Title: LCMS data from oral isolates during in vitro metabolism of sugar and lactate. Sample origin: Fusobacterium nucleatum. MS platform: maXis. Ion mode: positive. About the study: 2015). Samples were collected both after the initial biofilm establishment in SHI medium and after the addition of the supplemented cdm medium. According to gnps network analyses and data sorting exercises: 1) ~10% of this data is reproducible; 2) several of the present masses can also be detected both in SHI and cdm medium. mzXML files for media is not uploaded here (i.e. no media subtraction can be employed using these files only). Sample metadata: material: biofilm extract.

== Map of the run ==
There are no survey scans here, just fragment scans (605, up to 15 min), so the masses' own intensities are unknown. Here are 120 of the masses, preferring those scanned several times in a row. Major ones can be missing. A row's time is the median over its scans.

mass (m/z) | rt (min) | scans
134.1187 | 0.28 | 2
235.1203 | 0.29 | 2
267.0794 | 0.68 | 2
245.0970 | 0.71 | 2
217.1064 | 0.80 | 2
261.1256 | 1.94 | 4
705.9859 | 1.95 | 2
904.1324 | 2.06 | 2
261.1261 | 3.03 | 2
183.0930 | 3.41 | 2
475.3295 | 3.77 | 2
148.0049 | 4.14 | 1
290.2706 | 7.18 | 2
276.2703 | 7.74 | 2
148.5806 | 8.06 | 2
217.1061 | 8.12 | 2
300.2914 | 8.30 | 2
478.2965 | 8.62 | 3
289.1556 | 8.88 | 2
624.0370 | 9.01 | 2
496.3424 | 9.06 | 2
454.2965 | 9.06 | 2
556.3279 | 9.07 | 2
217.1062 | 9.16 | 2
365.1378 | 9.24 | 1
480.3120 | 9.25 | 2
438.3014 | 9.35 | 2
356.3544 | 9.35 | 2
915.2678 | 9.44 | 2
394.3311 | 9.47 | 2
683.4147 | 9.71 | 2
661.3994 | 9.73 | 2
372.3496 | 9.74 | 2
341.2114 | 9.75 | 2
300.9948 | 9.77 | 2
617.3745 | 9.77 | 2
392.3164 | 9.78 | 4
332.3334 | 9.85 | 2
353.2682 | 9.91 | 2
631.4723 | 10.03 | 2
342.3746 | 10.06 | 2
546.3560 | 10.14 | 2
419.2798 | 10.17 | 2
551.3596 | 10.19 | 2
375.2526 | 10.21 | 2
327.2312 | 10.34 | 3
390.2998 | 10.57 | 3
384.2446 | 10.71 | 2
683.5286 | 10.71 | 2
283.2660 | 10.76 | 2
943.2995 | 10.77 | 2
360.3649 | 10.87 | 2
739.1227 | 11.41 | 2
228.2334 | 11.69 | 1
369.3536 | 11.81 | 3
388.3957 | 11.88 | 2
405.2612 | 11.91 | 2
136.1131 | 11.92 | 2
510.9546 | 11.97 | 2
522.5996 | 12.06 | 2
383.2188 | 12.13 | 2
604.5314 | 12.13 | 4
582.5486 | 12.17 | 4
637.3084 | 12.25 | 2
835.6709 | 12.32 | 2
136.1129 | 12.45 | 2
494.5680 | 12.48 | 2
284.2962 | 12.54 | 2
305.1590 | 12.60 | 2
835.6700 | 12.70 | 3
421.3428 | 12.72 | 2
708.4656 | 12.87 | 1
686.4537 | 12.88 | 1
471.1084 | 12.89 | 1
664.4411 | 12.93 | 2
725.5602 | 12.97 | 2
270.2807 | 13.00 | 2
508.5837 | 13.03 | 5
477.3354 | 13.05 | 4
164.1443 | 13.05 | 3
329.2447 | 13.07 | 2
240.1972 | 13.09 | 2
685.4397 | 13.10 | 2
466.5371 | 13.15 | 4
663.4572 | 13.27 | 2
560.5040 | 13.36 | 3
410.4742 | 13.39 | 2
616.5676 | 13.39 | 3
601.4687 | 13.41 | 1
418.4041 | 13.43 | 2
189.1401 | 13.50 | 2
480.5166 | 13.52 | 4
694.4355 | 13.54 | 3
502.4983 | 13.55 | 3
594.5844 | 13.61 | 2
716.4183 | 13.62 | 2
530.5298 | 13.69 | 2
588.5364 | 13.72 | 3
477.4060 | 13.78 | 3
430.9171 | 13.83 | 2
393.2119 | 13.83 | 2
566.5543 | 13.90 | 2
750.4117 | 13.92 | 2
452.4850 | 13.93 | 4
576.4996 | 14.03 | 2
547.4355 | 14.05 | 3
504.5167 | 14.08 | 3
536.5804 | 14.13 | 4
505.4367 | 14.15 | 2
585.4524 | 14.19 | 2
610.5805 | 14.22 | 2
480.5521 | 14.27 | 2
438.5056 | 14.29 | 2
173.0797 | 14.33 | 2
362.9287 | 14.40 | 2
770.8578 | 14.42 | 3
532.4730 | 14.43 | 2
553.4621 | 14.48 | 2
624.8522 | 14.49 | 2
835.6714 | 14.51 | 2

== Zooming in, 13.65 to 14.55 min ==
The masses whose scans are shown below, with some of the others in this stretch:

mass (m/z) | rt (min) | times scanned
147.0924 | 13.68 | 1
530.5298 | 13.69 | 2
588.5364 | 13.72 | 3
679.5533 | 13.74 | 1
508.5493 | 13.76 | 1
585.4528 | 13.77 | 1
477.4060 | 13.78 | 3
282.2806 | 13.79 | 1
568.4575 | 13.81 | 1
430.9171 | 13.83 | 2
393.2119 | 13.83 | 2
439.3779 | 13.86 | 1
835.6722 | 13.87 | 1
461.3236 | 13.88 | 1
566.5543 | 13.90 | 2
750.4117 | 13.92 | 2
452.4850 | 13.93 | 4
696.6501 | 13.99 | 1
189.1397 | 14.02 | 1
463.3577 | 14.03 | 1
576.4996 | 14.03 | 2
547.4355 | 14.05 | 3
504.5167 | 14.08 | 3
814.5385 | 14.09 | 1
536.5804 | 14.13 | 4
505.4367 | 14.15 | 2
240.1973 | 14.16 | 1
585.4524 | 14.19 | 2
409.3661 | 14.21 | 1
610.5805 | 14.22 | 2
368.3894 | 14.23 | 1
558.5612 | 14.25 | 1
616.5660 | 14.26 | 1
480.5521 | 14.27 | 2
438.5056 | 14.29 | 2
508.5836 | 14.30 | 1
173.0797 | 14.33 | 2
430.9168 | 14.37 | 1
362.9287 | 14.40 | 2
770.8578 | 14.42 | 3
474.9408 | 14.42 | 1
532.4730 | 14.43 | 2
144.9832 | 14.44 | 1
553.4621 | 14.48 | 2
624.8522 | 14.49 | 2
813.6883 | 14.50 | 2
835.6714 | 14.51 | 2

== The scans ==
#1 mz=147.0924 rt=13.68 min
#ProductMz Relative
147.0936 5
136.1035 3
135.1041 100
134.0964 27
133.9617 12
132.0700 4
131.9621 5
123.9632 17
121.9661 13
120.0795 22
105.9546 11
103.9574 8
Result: Ion formula probably C9H11N2+. The call may need more than this one scan. Some main peaks are unassigned, so the spectrum may be mixed.

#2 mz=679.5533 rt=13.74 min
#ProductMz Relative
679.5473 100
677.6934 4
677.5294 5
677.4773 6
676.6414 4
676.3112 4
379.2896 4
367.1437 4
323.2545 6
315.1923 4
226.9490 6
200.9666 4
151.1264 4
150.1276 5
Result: Ion formula probably C39H76NaO7+. This ion alone may not settle the call.

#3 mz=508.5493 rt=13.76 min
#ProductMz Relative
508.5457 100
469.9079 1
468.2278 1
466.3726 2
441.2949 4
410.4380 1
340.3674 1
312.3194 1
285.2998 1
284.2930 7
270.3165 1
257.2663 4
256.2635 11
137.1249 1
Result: C34H70NO+; most likely C34H69NO as [M+H]+. No structure assigned.
Fragment ions: 508.5457 precursor | 410.4380 C27H56NO+ loss of C7H14 | 284.2930 C18H38NO+ | 270.3165 C18H40N+ | 256.2635 C16H34NO+
Candidates for C34H69NO [M+H]+, with the chance of each: 0.38 N-octadecylhexadecanamide, CCCCCCCCCCCCCCCCCCNC(=O)CCCCCCCCCCCCCCC | 0.22 N-hexadecyloctadecanamide, CCCCCCCCCCCCCCCCCC(=O)NCCCCCCCCCCCCCCCC | 0.40 something else

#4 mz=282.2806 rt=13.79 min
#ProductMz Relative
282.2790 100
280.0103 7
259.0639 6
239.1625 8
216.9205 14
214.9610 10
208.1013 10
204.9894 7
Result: Ion formula probably C18H36NO+.

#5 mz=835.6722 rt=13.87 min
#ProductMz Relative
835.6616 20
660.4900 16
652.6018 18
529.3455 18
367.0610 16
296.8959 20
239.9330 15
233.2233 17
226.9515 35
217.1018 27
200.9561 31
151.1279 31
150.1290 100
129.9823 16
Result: Ion formula probably C47H93N2NaO6P+. This ion alone may not settle the call.

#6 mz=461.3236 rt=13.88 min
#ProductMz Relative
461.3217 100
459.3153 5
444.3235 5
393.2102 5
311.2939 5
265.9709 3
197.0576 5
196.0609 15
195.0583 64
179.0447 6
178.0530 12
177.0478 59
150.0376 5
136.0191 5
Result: C27H45N2O2S+; most likely C27H44N2O2S as [M+H]+. No structure assigned.
Fragment ions: 461.3217 precursor | 311.2939 C20H39O2+ | 197.0576 C13H9O2+ | 195.0583 C9H11N2OS+ | 177.0478 C9H9N2S+ | 150.0376 C8H8NS+
Candidates for C27H44N2O2S [M+H]+, with the chance of each: 0.14 CCCCCCCCCCCCCCCCCC(=O)OCCNc1nc2ccccc2s1 (in silico) | 0.86 something else

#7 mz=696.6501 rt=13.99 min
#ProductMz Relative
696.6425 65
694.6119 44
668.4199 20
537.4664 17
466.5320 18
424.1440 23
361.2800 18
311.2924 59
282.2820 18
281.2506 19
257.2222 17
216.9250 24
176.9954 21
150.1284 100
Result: Low-mass fragments fit 150.1284 C10H16N+. No formula scored well. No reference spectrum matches.

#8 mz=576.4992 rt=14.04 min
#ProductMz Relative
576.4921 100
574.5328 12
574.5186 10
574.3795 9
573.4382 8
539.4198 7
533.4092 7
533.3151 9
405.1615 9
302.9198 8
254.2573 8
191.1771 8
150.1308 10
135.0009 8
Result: Ion formula probably C34H67NNaO4+. This ion alone may not settle the call.

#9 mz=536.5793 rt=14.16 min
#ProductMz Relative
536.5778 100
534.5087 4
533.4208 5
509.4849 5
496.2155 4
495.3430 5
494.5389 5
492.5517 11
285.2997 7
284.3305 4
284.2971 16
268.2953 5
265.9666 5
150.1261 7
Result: Ion formula probably C36H74NO+. This scan alone may not settle the call.

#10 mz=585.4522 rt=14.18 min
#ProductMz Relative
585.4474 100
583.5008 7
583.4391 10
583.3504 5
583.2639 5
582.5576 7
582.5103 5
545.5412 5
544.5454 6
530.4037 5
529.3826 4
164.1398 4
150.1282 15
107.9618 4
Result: Neutral losses: C4H8 to 529.3826. Low-mass fragments fit 150.1282 C10H16N+. No formula scored well. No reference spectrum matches.

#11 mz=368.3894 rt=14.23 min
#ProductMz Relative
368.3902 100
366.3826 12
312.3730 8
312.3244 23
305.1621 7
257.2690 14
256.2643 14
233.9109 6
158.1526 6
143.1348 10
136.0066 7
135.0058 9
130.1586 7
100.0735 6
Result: Ion formula probably C24H50NO+.

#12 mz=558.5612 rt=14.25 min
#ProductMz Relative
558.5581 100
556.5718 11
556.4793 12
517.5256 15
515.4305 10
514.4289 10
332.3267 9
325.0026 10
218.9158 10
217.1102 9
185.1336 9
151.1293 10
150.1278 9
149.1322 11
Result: Ion formula probably C36H73NNaO+. This ion alone may not settle the call.

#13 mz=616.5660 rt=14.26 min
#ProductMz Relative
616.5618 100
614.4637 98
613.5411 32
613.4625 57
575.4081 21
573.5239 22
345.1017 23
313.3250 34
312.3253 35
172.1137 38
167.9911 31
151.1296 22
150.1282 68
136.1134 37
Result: Low-mass fragments fit 150.1282 C10H16N+, 136.1134 C9H14N+. No formula scored well. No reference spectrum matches.

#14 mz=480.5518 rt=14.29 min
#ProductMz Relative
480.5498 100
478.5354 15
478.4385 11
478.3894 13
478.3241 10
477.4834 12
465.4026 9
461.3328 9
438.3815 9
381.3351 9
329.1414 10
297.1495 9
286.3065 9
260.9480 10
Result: Ion formula probably C33H70N+.

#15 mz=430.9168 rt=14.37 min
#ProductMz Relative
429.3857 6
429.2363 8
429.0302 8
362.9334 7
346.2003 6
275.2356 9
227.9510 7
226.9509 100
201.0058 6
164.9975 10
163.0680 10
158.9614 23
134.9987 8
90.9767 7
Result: Likely salt cluster ion.

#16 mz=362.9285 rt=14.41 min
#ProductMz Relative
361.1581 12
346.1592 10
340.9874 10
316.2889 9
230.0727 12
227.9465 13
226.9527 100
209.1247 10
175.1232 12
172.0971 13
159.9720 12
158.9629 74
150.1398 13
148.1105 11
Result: Likely salt cluster ion. This scan alone may not settle the call.

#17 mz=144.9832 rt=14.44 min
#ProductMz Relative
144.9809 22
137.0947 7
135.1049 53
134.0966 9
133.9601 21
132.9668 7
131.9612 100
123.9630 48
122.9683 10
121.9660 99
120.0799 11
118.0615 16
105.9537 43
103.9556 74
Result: Likely inorganic or metal-containing ion.

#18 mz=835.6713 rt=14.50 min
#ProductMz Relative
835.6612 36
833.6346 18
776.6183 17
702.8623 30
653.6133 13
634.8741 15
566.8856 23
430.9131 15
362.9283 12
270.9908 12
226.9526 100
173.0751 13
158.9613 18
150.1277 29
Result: Ion formula probably C47H93N2NaO6P+. This ion alone may not settle the call. Some main peaks are unassigned, so the spectrum may be mixed.

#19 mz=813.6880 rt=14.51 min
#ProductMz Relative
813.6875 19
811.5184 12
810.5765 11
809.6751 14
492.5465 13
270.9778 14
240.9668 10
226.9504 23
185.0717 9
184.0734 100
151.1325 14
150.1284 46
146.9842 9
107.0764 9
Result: Probably SM 42:2;O2, C47H93N2O6P, as [M+H]+.
Fragment ions: 813.6875 precursor | 492.5465 C34H70N+ | 150.1284 C10H16N+ | 146.9842 C4H4O4P+

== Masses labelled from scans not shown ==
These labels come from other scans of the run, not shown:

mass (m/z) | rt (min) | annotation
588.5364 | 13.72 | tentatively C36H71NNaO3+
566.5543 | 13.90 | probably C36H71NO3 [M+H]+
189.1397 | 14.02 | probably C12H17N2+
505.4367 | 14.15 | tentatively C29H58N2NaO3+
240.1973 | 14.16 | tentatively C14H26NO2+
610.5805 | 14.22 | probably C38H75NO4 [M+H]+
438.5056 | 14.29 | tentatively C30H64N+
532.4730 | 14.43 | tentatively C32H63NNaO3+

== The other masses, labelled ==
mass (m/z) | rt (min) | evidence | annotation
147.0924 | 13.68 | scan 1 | tentatively C9H11N2+ (the spectrum may be mixed)
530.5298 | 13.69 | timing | probably [M+Na]+ of the molecule that gives 508.5493 (C34H69NO)
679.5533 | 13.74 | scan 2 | tentatively C39H76NaO7+
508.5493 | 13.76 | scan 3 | probably C34H69NO [M+H]+
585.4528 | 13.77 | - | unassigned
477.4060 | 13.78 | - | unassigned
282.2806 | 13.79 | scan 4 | tentatively C18H36NO+
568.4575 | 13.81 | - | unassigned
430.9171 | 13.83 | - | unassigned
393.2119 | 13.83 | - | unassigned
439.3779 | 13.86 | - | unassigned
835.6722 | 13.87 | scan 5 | tentatively C47H93N2NaO6P+
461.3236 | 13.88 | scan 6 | probably C27H44N2O2S [M+H]+
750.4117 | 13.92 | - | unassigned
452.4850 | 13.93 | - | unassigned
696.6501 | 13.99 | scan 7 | unassigned
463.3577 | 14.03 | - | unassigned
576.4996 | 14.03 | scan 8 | tentatively C34H67NNaO4+
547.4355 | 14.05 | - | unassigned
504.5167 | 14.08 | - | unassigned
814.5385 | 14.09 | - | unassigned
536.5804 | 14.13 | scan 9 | tentatively C36H74NO+
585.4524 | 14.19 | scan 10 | unassigned
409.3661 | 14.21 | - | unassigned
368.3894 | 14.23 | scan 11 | tentatively C24H50NO+
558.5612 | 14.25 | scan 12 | tentatively C36H73NNaO+
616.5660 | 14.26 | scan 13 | unassigned
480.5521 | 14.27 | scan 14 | tentatively C33H70N+
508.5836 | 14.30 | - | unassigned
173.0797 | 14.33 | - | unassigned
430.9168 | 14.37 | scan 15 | probably a salt cluster ion
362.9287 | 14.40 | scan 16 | probably a salt cluster ion
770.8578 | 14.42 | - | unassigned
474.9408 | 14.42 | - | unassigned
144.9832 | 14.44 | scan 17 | probably an inorganic or metal-containing ion
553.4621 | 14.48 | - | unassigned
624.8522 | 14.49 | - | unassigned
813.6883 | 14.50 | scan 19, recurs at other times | likely SM 42:2;O2, C47H93N2O6P [M+H]+ (perhaps background, or a peak's tail)
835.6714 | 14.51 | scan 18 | tentatively C47H93N2NaO6P+ (the spectrum may be mixed)

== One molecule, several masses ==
- At 13.76 min, 2 masses probably come from one molecule, C34H69NO: 508.5493 [M+H]+ and 530.5298 [M+Na]+.